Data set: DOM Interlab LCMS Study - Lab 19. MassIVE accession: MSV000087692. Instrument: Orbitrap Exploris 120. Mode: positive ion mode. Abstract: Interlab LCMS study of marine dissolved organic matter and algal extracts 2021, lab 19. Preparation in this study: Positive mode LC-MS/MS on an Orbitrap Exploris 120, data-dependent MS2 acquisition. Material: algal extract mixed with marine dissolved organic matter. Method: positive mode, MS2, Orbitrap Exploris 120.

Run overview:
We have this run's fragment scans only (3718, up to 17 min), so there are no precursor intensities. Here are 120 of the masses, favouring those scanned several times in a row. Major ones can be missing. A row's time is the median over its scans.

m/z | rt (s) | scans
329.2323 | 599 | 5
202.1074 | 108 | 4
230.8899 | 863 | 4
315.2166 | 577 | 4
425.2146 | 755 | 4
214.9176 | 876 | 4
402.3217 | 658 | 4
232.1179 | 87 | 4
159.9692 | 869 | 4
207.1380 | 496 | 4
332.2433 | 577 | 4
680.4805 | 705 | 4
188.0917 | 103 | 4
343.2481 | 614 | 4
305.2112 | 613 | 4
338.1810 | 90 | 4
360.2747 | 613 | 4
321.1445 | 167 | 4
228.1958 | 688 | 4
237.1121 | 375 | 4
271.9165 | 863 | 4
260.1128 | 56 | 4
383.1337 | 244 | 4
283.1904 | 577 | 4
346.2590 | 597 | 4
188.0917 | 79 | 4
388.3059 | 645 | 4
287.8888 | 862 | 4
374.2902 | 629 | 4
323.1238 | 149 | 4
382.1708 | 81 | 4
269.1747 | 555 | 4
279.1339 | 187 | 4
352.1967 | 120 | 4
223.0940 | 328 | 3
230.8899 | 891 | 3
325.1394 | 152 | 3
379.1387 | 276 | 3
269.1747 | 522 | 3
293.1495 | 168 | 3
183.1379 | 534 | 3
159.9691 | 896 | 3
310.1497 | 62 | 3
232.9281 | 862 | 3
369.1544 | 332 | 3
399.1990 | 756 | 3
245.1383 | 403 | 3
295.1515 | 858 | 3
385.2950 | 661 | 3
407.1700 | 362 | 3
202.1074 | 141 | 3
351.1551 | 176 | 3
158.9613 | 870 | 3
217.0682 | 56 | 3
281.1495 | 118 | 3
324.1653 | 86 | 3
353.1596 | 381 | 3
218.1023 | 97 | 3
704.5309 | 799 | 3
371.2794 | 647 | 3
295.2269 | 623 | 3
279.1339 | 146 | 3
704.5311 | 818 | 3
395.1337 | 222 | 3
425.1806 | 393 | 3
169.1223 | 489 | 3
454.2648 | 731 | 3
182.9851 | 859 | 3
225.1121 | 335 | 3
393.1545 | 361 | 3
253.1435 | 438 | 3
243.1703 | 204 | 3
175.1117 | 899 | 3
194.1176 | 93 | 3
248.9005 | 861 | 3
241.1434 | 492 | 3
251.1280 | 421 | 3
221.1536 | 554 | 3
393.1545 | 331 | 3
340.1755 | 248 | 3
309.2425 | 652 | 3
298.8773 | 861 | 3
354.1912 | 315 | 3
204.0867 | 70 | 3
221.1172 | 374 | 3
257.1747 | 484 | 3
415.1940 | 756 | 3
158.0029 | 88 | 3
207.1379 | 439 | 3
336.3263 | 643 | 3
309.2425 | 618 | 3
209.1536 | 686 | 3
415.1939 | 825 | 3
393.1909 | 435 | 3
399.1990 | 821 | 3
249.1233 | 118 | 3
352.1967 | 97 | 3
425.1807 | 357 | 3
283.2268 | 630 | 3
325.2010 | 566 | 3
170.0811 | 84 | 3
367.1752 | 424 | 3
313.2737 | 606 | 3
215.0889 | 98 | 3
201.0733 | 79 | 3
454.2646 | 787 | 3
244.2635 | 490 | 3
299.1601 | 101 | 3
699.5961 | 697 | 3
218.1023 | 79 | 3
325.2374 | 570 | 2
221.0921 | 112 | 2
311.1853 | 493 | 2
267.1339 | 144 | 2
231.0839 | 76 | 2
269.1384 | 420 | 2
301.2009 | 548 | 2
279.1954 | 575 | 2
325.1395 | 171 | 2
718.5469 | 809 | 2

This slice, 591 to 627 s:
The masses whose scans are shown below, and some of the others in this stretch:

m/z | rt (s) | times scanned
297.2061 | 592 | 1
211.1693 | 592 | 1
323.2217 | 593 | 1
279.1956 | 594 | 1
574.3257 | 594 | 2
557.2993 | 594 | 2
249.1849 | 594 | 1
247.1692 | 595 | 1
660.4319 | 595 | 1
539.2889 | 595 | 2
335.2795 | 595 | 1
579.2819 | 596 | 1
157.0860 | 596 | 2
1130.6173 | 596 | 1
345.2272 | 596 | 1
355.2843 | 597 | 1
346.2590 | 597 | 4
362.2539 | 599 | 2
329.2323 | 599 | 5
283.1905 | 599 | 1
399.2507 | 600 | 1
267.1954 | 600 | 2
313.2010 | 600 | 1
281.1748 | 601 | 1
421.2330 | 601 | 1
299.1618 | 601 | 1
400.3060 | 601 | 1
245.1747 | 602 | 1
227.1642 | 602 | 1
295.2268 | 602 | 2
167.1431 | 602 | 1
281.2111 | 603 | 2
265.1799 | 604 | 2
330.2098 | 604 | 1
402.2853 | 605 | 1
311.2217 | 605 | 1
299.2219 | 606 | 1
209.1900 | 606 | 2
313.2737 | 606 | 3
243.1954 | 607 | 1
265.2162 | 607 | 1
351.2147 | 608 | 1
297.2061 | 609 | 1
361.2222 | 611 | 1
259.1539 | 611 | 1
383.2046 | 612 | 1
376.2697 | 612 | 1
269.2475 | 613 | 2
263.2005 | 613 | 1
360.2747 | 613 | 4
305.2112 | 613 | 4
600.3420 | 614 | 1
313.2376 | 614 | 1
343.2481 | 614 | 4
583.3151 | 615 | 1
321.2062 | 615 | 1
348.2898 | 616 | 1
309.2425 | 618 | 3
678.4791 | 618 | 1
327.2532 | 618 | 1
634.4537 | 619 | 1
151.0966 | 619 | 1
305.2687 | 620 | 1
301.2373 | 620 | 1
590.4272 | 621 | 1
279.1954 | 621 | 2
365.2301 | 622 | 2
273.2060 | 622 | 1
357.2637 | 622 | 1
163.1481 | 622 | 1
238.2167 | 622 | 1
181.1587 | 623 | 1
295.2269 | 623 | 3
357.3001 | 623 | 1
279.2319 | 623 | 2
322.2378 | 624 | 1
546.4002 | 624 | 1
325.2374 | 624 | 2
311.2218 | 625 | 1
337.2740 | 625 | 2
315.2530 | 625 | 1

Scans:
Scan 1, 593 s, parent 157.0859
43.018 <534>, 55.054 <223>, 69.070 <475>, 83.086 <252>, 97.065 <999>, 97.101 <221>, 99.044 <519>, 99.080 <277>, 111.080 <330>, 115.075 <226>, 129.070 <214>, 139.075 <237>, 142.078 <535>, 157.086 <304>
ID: Likely formula C8H12O3 ([M+H]+, ion C8H13O3+). Estimated probability 0.73.
Peaks: 157.086 = C8H13O3+ (precursor); 139.075 = C8H11O2+ (loss of H2O); 115.075 = C6H11O2+ (loss of C2H2O); 111.080 = C7H11O+ (loss of CH2O2); 99.080 = C6H11O+ (loss of C2H2O2); 99.044 = C5H7O2+ (loss of C3H6O); 97.065 = C6H9O+ (loss of C2H4O2); 83.086 = C6H11+ (loss of C2H2O3); 69.070 = C5H9+ (loss of C3H4O3); 55.054 = C4H7+; 43.018 = C2H3O+

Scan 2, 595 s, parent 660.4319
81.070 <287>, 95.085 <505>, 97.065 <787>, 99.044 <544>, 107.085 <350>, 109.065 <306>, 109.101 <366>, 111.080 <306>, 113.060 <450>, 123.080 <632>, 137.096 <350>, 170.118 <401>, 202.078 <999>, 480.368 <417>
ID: Best ion formula, uncertain: C34H62NO11+. Estimated probability 0.57.
Peaks: 480.368 = C28H50NO5+; 170.118 = C9H16NO2+; 137.096 = C9H13O+; 113.060 = C6H9O2+; 111.080 = C7H11O+; 109.101 = C8H13+; 109.065 = C7H9O+; 107.085 = C8H11+; 99.044 = C5H7O2+; 97.065 = C6H9O+; 95.085 = C7H11+; 81.070 = C6H9+

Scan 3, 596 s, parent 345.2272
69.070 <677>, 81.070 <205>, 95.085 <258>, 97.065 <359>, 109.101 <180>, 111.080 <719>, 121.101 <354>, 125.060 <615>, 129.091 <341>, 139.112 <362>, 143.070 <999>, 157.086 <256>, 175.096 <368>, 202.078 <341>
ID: Composition C18H33O6+; not identified further. Estimated probability 0.95.
Peaks: 175.096 = C8H15O4+; 157.086 = C8H13O3+; 143.070 = C7H11O3+; 139.112 = C9H15O+; 129.091 = C7H13O2+; 125.060 = C7H9O2+; 111.080 = C7H11O+; 109.101 = C8H13+; 97.065 = C6H9O+; 95.085 = C7H11+; 81.070 = C6H9+; 69.070 = C5H9+

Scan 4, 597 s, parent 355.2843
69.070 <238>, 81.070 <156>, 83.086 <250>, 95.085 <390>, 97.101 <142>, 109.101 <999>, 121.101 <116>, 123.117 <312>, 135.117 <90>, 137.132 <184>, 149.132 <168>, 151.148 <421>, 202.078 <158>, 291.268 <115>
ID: Likely formula C21H38O4 ([M+H]+, ion C21H39O4+). Estimated probability 0.82.
Peaks: 291.268 = C20H35O+ (loss of CH2O2 + H2O); 151.148 = C11H19+; 149.132 = C11H17+; 137.132 = C10H17+; 135.117 = C10H15+; 123.117 = C9H15+; 109.101 = C8H13+; 97.101 = C7H13+; 95.085 = C7H11+; 83.086 = C6H11+; 81.070 = C6H9+; 69.070 = C5H9+

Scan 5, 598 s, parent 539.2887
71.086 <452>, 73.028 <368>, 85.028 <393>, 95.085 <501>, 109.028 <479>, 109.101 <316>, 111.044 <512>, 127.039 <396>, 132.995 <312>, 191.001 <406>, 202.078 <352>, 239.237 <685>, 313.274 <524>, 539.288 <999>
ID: Composition C25H47O10S+; not identified further. Another ion of the same compound would help confirm this. Estimated probability 0.93.
Peaks: 539.288 = C25H47O10S+ (precursor); 313.274 = C19H37O3+; 239.237 = C16H31O+; 191.001 = C6H7O5S+; 132.995 = C4H5O3S+; 127.039 = C6H7O3+; 111.044 = C6H7O2+; 109.101 = C8H13+; 109.028 = C6H5O2+; 95.085 = C7H11+; 85.028 = C4H5O2+; 73.028 = C3H5O2+; 71.086 = C5H11+

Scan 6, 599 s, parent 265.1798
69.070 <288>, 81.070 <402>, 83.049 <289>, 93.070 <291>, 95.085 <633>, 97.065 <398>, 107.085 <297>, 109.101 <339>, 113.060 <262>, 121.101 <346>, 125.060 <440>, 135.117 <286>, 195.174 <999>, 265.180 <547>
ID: Composition C16H25O3+; not identified further. Estimated probability 1.00.
Peaks: 265.180 = C16H25O3+ (precursor); 195.174 = C13H23O+ (loss of C3H2O2); 135.117 = C10H15+; 125.060 = C7H9O2+; 113.060 = C6H9O2+; 109.101 = C8H13+; 107.085 = C8H11+; 97.065 = C6H9O+; 95.085 = C7H11+; 93.070 = C7H9+; 83.049 = C5H7O+; 81.070 = C6H9+; 69.070 = C5H9+

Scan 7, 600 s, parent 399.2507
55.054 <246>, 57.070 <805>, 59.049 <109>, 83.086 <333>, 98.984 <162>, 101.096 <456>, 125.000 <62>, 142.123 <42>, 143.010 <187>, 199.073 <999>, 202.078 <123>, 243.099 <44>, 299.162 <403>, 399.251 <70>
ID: [M+H]+ of C18H39O7P: Tri(butoxyethyl)phosphate, CCCCOCCOP(=O)(OCCOCCCC)OCCOCCCC. Estimated probability 0.97. Class: Organic phosphoric acids and derivatives.
Peaks: 399.251 = C18H40O7P+ (precursor); 299.162 = C12H28O6P+; 243.099 = C8H20O6P+; 199.073 = C6H16O5P+; 143.010 = C2H8O5P+; 125.000 = C2H6O4P+; 101.096 = C6H13O+; 98.984 = H4O4P+; 83.086 = C6H11+; 59.049 = C3H7O+; 57.070 = C4H9+; 55.054 = C4H7+
Structure candidates for C18H39O7P [M+H]+, most likely first: Tri(butoxyethyl)phosphate, CCCCOCCOP(=O)(OCCOCCCC)OCCOCCCC 0.97; other 0.03

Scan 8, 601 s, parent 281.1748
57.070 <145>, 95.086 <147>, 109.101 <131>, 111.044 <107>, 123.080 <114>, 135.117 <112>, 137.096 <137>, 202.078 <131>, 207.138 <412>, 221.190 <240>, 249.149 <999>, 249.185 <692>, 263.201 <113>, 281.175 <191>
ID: Likely formula C16H24O4 ([M+H]+, ion C16H25O4+). Estimated probability 0.98.
Peaks: 281.175 = C16H25O4+ (precursor); 249.149 = C15H21O3+ (loss of CH4O); 207.138 = C13H19O2+ (loss of C3H6O2); 137.096 = C9H13O+; 135.117 = C10H15+; 111.044 = C6H7O2+; 109.101 = C8H13+; 95.086 = C7H11+; 57.070 = C4H9+

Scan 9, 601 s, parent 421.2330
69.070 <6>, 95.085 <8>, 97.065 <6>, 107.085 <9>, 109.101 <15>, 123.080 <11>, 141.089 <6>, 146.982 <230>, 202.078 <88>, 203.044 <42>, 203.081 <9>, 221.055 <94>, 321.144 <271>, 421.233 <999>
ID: Appears at about the same time as scan 7, and together they fit one molecule, C18H39O7P, as [M+H]+ there and [M+Na]+ here. So this ion is probably C18H39NaO7P+.
Peaks: 421.233 = C18H39NaO7P+ (precursor); 321.144 = C12H27NaO6P+; 221.055 = C6H15NaO5P+; 203.044 = C6H13NaO4P+; 146.982 = C2H5NaO4P+; 109.101 = C8H13+
Structure candidates for C18H39O7P [M+Na]+, most likely first: Tri(butoxyethyl)phosphate, CCCCOCCOP(=O)(OCCOCCCC)OCCOCCCC 0.17; other 0.83

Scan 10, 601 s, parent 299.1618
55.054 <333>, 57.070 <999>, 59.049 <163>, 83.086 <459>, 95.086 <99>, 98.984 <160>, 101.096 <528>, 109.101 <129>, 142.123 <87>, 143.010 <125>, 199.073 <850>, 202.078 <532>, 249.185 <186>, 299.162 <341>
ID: Composition C12H28O6P+; not identified further. Estimated probability 0.99. Class: Organic phosphoric acids and derivatives.
Peaks: 299.162 = C12H28O6P+ (precursor); 199.073 = C6H16O5P+; 143.010 = C2H8O5P+; 109.101 = C8H13+; 101.096 = C6H13O+; 98.984 = H4O4P+; 95.086 = C7H11+; 83.086 = C6H11+; 59.049 = C3H7O+; 57.070 = C4H9+; 55.054 = C4H7+

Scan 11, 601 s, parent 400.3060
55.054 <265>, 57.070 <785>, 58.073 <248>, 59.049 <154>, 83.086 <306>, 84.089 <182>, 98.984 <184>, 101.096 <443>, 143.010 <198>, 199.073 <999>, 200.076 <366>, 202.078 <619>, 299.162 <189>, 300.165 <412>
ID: Likely formula C22H38O5 ([M+NH4]+, ion C22H42NO5+). Some main peaks are unassigned, so the spectrum may be mixed.

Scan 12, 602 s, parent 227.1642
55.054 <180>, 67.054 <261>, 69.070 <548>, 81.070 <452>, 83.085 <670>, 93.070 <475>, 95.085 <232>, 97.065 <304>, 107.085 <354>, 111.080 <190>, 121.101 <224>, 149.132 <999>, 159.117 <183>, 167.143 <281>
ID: Composition C13H23O3+; not identified further. Estimated probability 1.00. Class: Fatty Acyls.
Peaks: 167.143 = C11H19O+ (loss of C2H4O2); 159.117 = C12H15+; 149.132 = C11H17+ (loss of C2H6O3); 111.080 = C7H11O+; 107.085 = C8H11+; 97.065 = C6H9O+; 95.085 = C7H11+; 93.070 = C7H9+; 83.085 = C6H11+; 81.070 = C6H9+; 69.070 = C5H9+; 67.054 = C5H7+; 55.054 = C4H7+

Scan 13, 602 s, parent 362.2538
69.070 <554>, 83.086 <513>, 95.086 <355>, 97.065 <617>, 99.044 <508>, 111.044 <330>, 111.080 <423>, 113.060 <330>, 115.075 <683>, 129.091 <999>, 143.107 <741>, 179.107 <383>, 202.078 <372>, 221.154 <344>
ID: Likely formula C18H32O6 ([M+NH4]+, ion C18H36NO6+). Estimated probability 0.90. Class: Fatty Acyls.
Peaks: 179.107 = C11H15O2+; 143.107 = C8H15O2+; 129.091 = C7H13O2+; 115.075 = C6H11O2+; 113.060 = C6H9O2+; 111.080 = C7H11O+; 111.044 = C6H7O2+; 99.044 = C5H7O2+; 97.065 = C6H9O+; 95.086 = C7H11+; 83.086 = C6H11+; 69.070 = C5H9+

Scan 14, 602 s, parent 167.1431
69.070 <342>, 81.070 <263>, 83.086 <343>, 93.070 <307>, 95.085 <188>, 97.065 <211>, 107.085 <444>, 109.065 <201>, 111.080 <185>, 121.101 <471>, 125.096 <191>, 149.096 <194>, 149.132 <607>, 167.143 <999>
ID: Composition C11H19O+; not identified further. Estimated probability 1.00.
Peaks: 167.143 = C11H19O+ (precursor); 149.132 = C11H17+ (loss of H2O); 125.096 = C8H13O+ (loss of C3H6); 111.080 = C7H11O+ (loss of C4H8); 109.065 = C7H9O+ (loss of C4H10); 107.085 = C8H11+ (loss of C3H8O); 97.065 = C6H9O+ (loss of C5H10); 95.085 = C7H11+ (loss of C4H8O); 93.070 = C7H9+ (loss of C4H10O); 83.086 = C6H11+ (loss of C5H8O); 81.070 = C6H9+ (loss of C5H10O); 69.070 = C5H9+ (loss of C6H10O)

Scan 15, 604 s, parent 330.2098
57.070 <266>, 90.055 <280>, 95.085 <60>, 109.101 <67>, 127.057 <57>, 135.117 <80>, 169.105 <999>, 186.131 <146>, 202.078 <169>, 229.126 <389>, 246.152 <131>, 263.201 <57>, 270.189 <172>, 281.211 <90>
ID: Likely formula C17H31NO3S ([M+H]+, ion C17H32NO3S+). Estimated probability 0.90.
Peaks: 281.211 = C17H29O3+ (loss of H3NS); 270.189 = C15H28NOS+ (loss of C2H4O2); 263.201 = C17H27O2+; 246.152 = C12H24NO2S+ (loss of C5H8O); 229.126 = C12H21O2S+; 186.131 = C10H20NS+; 169.105 = C10H17S+; 135.117 = C10H15+; 127.057 = C7H11S+; 109.101 = C8H13+; 95.085 = C7H11+; 90.055 = C3H8NO2+; 57.070 = C4H9+

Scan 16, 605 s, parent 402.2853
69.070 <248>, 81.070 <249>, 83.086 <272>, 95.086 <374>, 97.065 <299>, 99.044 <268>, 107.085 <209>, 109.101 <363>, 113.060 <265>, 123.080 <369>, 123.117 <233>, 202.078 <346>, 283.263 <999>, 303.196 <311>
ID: Likely formula C21H36O6 ([M+NH4]+, ion C21H40NO6+). Estimated probability 0.98.
Peaks: 303.196 = C19H27O3+; 283.263 = C18H35O2+; 123.117 = C9H15+; 113.060 = C6H9O2+; 109.101 = C8H13+; 107.085 = C8H11+; 99.044 = C5H7O2+; 97.065 = C6H9O+; 95.086 = C7H11+; 83.086 = C6H11+; 81.070 = C6H9+; 69.070 = C5H9+

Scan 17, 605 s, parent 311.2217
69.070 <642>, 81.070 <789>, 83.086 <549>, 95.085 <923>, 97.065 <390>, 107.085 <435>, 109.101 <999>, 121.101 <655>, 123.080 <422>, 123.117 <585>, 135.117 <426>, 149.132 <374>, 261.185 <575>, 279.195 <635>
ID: Composition C18H31O4+; not identified further. Estimated probability 1.00.
Peaks: 279.195 = C17H27O3+ (loss of CH4O); 261.185 = C17H25O2+; 149.132 = C11H17+; 135.117 = C10H15+; 123.117 = C9H15+; 109.101 = C8H13+; 107.085 = C8H11+; 97.065 = C6H9O+; 95.085 = C7H11+; 83.086 = C6H11+; 81.070 = C6H9+; 69.070 = C5H9+

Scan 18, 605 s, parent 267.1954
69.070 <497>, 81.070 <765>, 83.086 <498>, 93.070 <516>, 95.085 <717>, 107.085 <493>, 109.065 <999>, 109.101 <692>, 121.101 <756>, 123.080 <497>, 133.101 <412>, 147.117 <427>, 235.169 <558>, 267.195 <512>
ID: Composition C16H27O3+; not identified further. Estimated probability 0.99.
Peaks: 267.195 = C16H27O3+ (precursor); 235.169 = C15H23O2+ (loss of CH4O); 147.117 = C11H15+; 133.101 = C10H13+; 109.101 = C8H13+; 109.065 = C7H9O+; 107.085 = C8H11+; 95.085 = C7H11+; 93.070 = C7H9+; 83.086 = C6H11+; 81.070 = C6H9+; 69.070 = C5H9+

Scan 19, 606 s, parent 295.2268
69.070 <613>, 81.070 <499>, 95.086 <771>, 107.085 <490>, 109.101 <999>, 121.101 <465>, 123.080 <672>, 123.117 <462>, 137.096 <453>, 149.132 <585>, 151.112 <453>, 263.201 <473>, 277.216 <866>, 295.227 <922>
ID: Composition C18H31O3+; not identified further. Estimated probability 1.00.
Peaks: 295.227 = C18H31O3+ (precursor); 277.216 = C18H29O2+ (loss of H2O); 263.201 = C17H27O2+ (loss of CH4O); 151.112 = C10H15O+; 149.132 = C11H17+; 137.096 = C9H13O+; 123.117 = C9H15+; 109.101 = C8H13+; 107.085 = C8H11+; 95.086 = C7H11+; 81.070 = C6H9+; 69.070 = C5H9+

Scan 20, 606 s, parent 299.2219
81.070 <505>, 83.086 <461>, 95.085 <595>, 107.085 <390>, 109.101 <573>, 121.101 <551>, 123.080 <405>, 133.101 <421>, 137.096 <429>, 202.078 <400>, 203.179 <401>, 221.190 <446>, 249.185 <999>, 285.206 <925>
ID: A weak lead: FA 16:2;O2 methyl ester, C17H30O4, [M+H]+. Estimated probability 0.53.
Peaks: 285.206 = C16H29O4+ (loss of CH2); 249.185 = C16H25O2+; 221.190 = C15H25O+ (loss of C2H6O3); 203.179 = C15H23+; 137.096 = C9H13O+; 133.101 = C10H13+; 109.101 = C8H13+; 107.085 = C8H11+; 95.085 = C7H11+; 83.086 = C6H11+; 81.070 = C6H9+

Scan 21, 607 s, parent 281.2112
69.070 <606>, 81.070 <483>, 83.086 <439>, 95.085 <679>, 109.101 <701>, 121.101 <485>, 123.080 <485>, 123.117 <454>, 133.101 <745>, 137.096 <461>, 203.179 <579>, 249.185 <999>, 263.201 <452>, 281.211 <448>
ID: Elutes with scan 20, and the two masses fit one molecule, C17H30O4, as [M+H]+ there and [M+H-H2O]+ here. That would make the ion C17H29O3+.
Peaks: 281.211 = C17H29O3+ (precursor); 263.201 = C17H27O2+ (loss of H2O); 203.179 = C15H23+ (loss of C2H6O3); 137.096 = C9H13O+; 133.101 = C10H13+; 123.117 = C9H15+; 109.101 = C8H13+; 95.085 = C7H11+; 83.086 = C6H11+; 81.070 = C6H9+; 69.070 = C5H9+

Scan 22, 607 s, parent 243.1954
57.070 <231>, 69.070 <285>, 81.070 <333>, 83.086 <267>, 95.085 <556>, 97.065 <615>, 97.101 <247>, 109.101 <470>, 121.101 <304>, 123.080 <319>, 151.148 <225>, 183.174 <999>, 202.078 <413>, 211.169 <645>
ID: Likely formula C14H26O3 ([M+H]+, ion C14H27O3+). Estimated probability 0.98.
Peaks: 211.169 = C13H23O2+ (loss of CH4O); 183.174 = C12H23O+ (loss of C2H4O2); 151.148 = C11H19+ (loss of C3H8O3); 109.101 = C8H13+; 97.101 = C7H13+; 97.065 = C6H9O+; 95.085 = C7H11+; 83.086 = C6H11+; 81.070 = C6H9+; 69.070 = C5H9+; 57.070 = C4H9+

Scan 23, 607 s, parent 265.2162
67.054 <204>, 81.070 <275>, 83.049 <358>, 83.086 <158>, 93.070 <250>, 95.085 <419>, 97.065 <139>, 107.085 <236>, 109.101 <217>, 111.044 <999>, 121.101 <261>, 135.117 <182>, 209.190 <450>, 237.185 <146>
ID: Composition C17H29O2+; not identified further. Estimated probability 1.00.
Peaks: 237.185 = C15H25O2+ (loss of C2H4); 209.190 = C14H25O+ (loss of C3H4O); 135.117 = C10H15+; 111.044 = C6H7O2+; 109.101 = C8H13+; 107.085 = C8H11+; 97.065 = C6H9O+; 95.085 = C7H11+; 93.070 = C7H9+; 83.086 = C6H11+; 83.049 = C5H7O+; 81.070 = C6H9+; 67.054 = C5H7+

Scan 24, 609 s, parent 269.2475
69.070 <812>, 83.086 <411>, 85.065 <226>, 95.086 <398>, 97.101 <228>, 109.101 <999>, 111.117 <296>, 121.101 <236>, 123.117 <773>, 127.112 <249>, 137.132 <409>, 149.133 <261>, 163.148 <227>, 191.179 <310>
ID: Likely formula C17H32O2 ([M+H]+, ion C17H33O2+). Estimated probability 0.86.
Peaks: 191.179 = C14H23+; 137.132 = C10H17+; 127.112 = C8H15O+; 123.117 = C9H15+; 111.117 = C8H15+; 109.101 = C8H13+; 97.101 = C7H13+; 95.086 = C7H11+; 85.065 = C5H9O+; 83.086 = C6H11+; 69.070 = C5H9+
Structure candidates for C17H32O2 [M+H]+, most likely first: CC(O)CC1C(C)(O)CCC2C(C)(C)CCCC21C 0.16; other 0.84

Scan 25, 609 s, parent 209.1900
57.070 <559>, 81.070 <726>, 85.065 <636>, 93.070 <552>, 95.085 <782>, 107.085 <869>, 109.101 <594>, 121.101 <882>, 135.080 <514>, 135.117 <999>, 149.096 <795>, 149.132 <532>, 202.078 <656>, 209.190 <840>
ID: Likely formula C14H24O ([M+H]+, ion C14H25O+). Estimated probability 0.72.
Peaks: 209.190 = C14H25O+ (precursor); 149.132 = C11H17+ (loss of C3H8O); 135.117 = C10H15+ (loss of C4H10O); 109.101 = C8H13+; 107.085 = C8H11+; 95.085 = C7H11+; 93.070 = C7H9+; 85.065 = C5H9O+; 81.070 = C6H9+; 57.070 = C4H9+

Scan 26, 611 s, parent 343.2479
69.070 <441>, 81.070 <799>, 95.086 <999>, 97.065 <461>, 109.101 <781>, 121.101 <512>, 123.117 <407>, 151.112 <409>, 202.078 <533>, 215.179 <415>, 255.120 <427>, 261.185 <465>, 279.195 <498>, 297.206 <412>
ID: Likely formula C19H34O5 ([M+H]+, ion C19H35O5+). Estimated probability 0.85.
Peaks: 297.206 = C17H29O4+ (loss of C2H6O); 279.195 = C17H27O3+; 261.185 = C17H25O2+; 215.179 = C16H23+; 151.112 = C10H15O+; 123.117 = C9H15+; 109.101 = C8H13+; 97.065 = C6H9O+; 95.086 = C7H11+; 81.070 = C6H9+; 69.070 = C5H9+

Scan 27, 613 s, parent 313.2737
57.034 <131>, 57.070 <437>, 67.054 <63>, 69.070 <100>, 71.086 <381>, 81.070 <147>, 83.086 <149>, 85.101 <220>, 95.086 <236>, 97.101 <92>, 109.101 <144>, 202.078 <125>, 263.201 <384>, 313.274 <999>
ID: Composition C19H37O3+; not identified further. Estimated probability 1.00. Class: Glycerolipids.
Peaks: 313.274 = C19H37O3+ (precursor); 109.101 = C8H13+; 97.101 = C7H13+; 95.086 = C7H11+; 85.101 = C6H13+; 83.086 = C6H11+; 81.070 = C6H9+; 71.086 = C5H11+; 69.070 = C5H9+; 67.054 = C5H7+; 57.070 = C4H9+; 57.034 = C3H5O+

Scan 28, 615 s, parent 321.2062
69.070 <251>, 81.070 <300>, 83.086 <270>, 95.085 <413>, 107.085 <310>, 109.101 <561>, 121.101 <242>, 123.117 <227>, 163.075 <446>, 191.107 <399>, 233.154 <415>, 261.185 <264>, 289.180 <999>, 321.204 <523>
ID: Best ion formula, uncertain: C19H29O4+. This spectrum alone may not be enough to confirm it. Estimated probability 0.58.
Peaks: 321.204 = C19H29O4+ (precursor); 289.180 = C18H25O3+ (loss of CH4O); 261.185 = C17H25O2+ (loss of C2H4O2); 233.154 = C15H21O2+ (loss of C4H8O2); 191.107 = C12H15O2+; 163.075 = C10H11O2+; 123.117 = C9H15+; 109.101 = C8H13+; 107.085 = C8H11+; 95.085 = C7H11+; 83.086 = C6H11+; 81.070 = C6H9+; 69.070 = C5H9+

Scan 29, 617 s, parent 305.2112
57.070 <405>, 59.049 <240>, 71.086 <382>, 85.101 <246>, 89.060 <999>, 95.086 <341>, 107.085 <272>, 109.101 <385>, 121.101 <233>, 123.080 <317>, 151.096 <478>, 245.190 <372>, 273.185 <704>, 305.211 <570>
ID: Composition C19H29O3+; not identified further. Estimated probability 1.00.
Peaks: 305.211 = C19H29O3+ (precursor); 273.185 = C18H25O2+ (loss of CH4O); 245.190 = C17H25O+ (loss of C2H4O2); 109.101 = C8H13+; 107.085 = C8H11+; 95.086 = C7H11+; 85.101 = C6H13+; 71.086 = C5H11+; 59.049 = C3H7O+; 57.070 = C4H9+

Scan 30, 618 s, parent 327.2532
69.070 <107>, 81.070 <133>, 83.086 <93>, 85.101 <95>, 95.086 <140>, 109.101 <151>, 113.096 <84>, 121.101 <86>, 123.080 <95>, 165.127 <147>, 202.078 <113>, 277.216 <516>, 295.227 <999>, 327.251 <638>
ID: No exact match. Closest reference: FA 18:1;O methyl ester ([M+H-H2O]+ 295.2632), shifted by +31.9898 (+O2). Ion formula C19H35O4+. The scaffold is a hypothesis.
Peaks: 327.251 = C19H35O4+ (precursor); 295.227 = C18H31O3+ (loss of CH4O); 277.216 = C18H29O2+; 165.127 = C11H17O+; 109.101 = C8H13+; 95.086 = C7H11+; 85.101 = C6H13+; 83.086 = C6H11+; 81.070 = C6H9+; 69.070 = C5H9+

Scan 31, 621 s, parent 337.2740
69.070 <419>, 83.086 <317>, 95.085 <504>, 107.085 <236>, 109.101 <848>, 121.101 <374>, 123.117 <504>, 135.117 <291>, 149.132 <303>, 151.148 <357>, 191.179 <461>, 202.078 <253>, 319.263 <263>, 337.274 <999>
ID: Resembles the [M+H]+ spectrum of FA 18:3;O (m/z 295.2268); the precursor differs by +C3H6. Formula C21H36O3, [M+H]+. Treat the relationship as a lead only.
Peaks: 337.274 = C21H37O3+ (precursor); 319.263 = C21H35O2+ (loss of H2O); 191.179 = C14H23+; 151.148 = C11H19+; 149.132 = C11H17+; 135.117 = C10H15+; 123.117 = C9H15+; 109.101 = C8H13+; 107.085 = C8H11+; 95.085 = C7H11+; 83.086 = C6H11+; 69.070 = C5H9+

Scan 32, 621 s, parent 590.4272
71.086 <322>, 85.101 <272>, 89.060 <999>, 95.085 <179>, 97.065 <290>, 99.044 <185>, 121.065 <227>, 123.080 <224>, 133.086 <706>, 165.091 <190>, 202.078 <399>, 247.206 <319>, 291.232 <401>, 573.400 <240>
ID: Composition C31H60NO9+; not identified further. Estimated probability 1.00.
Peaks: 573.400 = C31H57O9+ (loss of NH3); 291.232 = C19H31O2+; 247.206 = C17H27O+; 165.091 = C10H13O2+; 121.065 = C8H9O+; 99.044 = C5H7O2+; 97.065 = C6H9O+; 95.085 = C7H11+; 85.101 = C6H13+; 71.086 = C5H11+

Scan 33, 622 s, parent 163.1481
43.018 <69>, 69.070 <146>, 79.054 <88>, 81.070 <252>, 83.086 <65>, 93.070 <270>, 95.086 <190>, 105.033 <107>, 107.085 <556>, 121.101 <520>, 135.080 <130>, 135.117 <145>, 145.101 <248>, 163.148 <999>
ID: Composition C12H19+; not identified further. Estimated probability 1.00.
Peaks: 163.148 = C12H19+ (precursor); 135.117 = C10H15+ (loss of C2H4); 107.085 = C8H11+ (loss of C4H8); 95.086 = C7H11+ (loss of C5H8); 93.070 = C7H9+ (loss of C5H10); 83.086 = C6H11+ (loss of C6H8); 81.070 = C6H9+ (loss of C6H10); 79.054 = C6H7+ (loss of C6H12); 69.070 = C5H9+ (loss of C7H10)

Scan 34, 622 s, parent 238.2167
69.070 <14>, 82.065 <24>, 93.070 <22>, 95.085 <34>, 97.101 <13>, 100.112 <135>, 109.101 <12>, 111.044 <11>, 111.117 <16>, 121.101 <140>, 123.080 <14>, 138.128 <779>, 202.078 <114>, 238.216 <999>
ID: Likely formula C15H27NO ([M+H]+, ion C15H28NO+). Estimated probability 0.89.
Peaks: 238.216 = C15H28NO+ (precursor); 138.128 = C9H16N+; 100.112 = C6H14N+; 95.085 = C7H11+

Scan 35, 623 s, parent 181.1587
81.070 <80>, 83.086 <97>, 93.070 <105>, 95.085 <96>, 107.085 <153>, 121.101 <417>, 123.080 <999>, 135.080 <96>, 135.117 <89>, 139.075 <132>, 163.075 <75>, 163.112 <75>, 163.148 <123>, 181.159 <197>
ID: Composition C12H21O+; not identified further. Estimated probability 1.00.
Peaks: 181.159 = C12H21O+ (precursor); 163.148 = C12H19+ (loss of H2O); 135.117 = C10H15+ (loss of C2H6O); 107.085 = C8H11+ (loss of C4H10O); 95.085 = C7H11+ (loss of C5H10O); 93.070 = C7H9+ (loss of C5H12O); 83.086 = C6H11+ (loss of C6H10O); 81.070 = C6H9+

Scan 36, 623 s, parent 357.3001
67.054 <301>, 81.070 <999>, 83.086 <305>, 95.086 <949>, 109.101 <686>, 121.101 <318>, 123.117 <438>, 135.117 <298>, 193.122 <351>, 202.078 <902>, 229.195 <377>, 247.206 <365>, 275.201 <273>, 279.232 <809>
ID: Likely formula C21H40O4 ([M+H]+, ion C21H41O4+). Estimated probability 0.84.
Peaks: 279.232 = C18H31O2+; 193.122 = C12H17O2+; 135.117 = C10H15+; 123.117 = C9H15+; 109.101 = C8H13+; 95.086 = C7H11+; 83.086 = C6H11+; 81.070 = C6H9+; 67.054 = C5H7+

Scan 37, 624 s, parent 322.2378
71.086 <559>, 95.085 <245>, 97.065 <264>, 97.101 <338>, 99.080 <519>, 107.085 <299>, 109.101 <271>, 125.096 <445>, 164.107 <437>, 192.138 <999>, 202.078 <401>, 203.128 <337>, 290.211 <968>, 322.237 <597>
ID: Likely formula C19H31NO3 ([M+H]+, ion C19H32NO3+). Estimated probability 0.95. Class: Organooxygen compounds.
Peaks: 322.237 = C19H32NO3+ (precursor); 290.211 = C18H28NO2+ (loss of CH4O); 192.138 = C12H18NO+; 164.107 = C10H14NO+; 125.096 = C8H13O+; 109.101 = C8H13+; 107.085 = C8H11+; 99.080 = C6H11O+; 97.101 = C7H13+; 97.065 = C6H9O+; 95.085 = C7H11+; 71.086 = C5H11+

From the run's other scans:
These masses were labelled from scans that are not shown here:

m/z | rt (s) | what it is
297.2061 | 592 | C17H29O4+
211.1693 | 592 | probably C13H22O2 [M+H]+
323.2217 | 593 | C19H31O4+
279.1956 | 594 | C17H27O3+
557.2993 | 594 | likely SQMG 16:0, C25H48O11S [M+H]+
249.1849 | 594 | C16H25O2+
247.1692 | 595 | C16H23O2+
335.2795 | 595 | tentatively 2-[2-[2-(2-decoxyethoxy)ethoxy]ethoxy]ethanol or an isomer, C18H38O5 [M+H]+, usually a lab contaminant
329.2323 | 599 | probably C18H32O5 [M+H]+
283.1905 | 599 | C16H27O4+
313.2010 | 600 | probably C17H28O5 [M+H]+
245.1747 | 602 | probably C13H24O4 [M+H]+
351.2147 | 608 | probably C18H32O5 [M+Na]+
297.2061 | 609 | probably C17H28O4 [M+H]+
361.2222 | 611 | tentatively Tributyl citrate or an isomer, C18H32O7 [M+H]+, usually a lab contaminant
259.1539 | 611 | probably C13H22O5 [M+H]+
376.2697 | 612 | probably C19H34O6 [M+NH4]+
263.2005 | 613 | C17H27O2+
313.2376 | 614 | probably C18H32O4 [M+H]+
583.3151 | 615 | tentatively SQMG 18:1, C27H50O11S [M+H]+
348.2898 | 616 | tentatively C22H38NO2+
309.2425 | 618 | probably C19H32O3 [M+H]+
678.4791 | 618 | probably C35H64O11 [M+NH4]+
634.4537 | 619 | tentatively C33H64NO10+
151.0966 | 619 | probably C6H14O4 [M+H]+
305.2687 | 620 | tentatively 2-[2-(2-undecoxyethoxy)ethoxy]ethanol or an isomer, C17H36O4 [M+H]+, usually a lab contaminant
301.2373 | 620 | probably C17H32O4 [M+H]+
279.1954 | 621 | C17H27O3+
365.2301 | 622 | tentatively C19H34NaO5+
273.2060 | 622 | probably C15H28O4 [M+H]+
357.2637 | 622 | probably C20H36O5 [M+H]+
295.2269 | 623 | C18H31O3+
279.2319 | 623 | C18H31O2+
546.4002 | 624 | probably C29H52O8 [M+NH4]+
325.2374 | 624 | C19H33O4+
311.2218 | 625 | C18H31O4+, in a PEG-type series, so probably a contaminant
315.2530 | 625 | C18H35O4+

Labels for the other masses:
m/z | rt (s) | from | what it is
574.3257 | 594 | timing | probably [M+NH4]+ of the molecule that gives 557.2993 (likely SQMG 16:0)
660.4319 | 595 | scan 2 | tentatively C34H62NO11+
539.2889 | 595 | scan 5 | probably C25H47O10S+
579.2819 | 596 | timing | probably [M+Na]+ of the molecule that gives 557.2993 (likely SQMG 16:0)
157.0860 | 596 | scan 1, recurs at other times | probably C8H12O3 [M+H]+ (perhaps background, or a peak's tail)
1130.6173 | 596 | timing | probably [2M+NH4]+ of the molecule that gives 557.2993 (likely SQMG 16:0)
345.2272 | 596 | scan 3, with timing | probably [M+H]+ of the molecule that gives 362.2539 (C18H32O6)
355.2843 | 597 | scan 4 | probably C21H38O4 [M+H]+
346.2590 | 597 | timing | probably [M+NH4]+ of the molecule that gives 329.2323 (C18H32O5)
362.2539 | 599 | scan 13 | probably C18H32O6 [M+NH4]+
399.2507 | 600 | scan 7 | Tri(butoxyethyl)phosphate, C18H39O7P [M+H]+, usually a lab contaminant
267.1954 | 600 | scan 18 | C16H27O3+, in a PEG-type series, so probably a contaminant
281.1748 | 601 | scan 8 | probably C16H24O4 [M+H]+
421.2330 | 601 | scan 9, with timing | probably [M+Na]+ of the molecule that gives 399.2507 (Tri(butoxyethyl)phosphate), usually a lab contaminant
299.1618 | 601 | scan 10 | C12H28O6P+
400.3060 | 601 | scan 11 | probably C22H38O5 [M+NH4]+ (the spectrum may be mixed)
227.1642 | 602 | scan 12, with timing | probably [M+H-H2O]+ of the molecule that gives 245.1747 (C13H24O4)
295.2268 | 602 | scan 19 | C18H31O3+
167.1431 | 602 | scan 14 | C11H19O+
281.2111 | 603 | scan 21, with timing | probably [M+H-H2O]+ of the molecule that gives 299.2219 (tentatively FA 16:2;O2 methyl ester)
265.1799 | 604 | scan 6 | C16H25O3+
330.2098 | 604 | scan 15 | probably C17H31NO3S [M+H]+
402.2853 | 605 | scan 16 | probably C21H36O6 [M+NH4]+
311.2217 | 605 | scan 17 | C18H31O4+, in a PEG-type series, so probably a contaminant
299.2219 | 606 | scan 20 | tentatively FA 16:2;O2 methyl ester, C17H30O4 [M+H]+
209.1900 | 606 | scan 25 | probably C14H24O [M+H]+
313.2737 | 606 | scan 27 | C19H37O3+
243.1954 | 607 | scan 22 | probably C14H26O3 [M+H]+
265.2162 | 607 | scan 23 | C17H29O2+
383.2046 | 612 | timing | probably [M+Na]+ of the molecule that gives 361.2222 (tentatively Tributyl citrate or an isomer), usually a lab contaminant
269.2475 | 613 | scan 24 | probably C17H32O2 [M+H]+
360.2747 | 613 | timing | probably [M+NH4]+ of the molecule that gives 343.2481 (C19H34O5)
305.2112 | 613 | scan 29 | C19H29O3+
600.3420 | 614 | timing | probably [M+NH4]+ of the molecule that gives 583.3151 (tentatively SQMG 18:1)
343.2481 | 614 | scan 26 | probably C19H34O5 [M+H]+
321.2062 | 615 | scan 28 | tentatively C19H29O4+
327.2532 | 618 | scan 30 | C19H35O4+
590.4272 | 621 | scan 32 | C31H60NO9+
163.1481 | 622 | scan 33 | C12H19+
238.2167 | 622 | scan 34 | probably C15H27NO [M+H]+
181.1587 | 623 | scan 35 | C12H21O+
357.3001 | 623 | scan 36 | probably C21H40O4 [M+H]+
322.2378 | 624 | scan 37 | probably C19H31NO3 [M+H]+
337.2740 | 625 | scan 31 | probably C21H36O3 [M+H]+

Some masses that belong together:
- At 594 s, 4 masses probably come from one molecule, likely SQMG 16:0 (C25H48O11S): 557.2993 [M+H]+, 579.2819 [M+Na]+, 574.3257 [M+NH4]+ and 1130.6173 [2M+NH4]+.
- At 599 s, 2 masses probably come from one molecule, C18H32O6: 362.2539 [M+NH4]+ and 345.2272 [M+H]+.
- At 599 s, 2 masses probably come from one molecule, C18H32O5: 329.2323 [M+H]+ and 346.2590 [M+NH4]+.
- At 600 s, 2 masses probably come from one molecule, Tri(butoxyethyl)phosphate (C18H39O7P), usually a lab contaminant: 399.2507 [M+H]+ and 421.2330 [M+Na]+.
- At 602 s, 2 masses probably come from one molecule, C13H24O4: 245.1747 [M+H]+ and 227.1642 [M+H-H2O]+.
- At 606 s, 2 masses probably come from one molecule, tentatively FA 16:2;O2 methyl ester (C17H30O4): 299.2219 [M+H]+ and 281.2111 [M+H-H2O]+.
- At 611 s, 2 masses probably come from one molecule, tentatively Tributyl citrate or an isomer (C18H32O7), usually a lab contaminant: 361.2222 [M+H]+ and 383.2046 [M+Na]+.
- At 614 s, 2 masses probably come from one molecule, C19H34O5: 343.2481 [M+H]+ and 360.2747 [M+NH4]+.
- At 615 s, 2 masses probably come from one molecule, tentatively SQMG 18:1 (C27H50O11S): 583.3151 [M+H]+ and 600.3420 [M+NH4]+.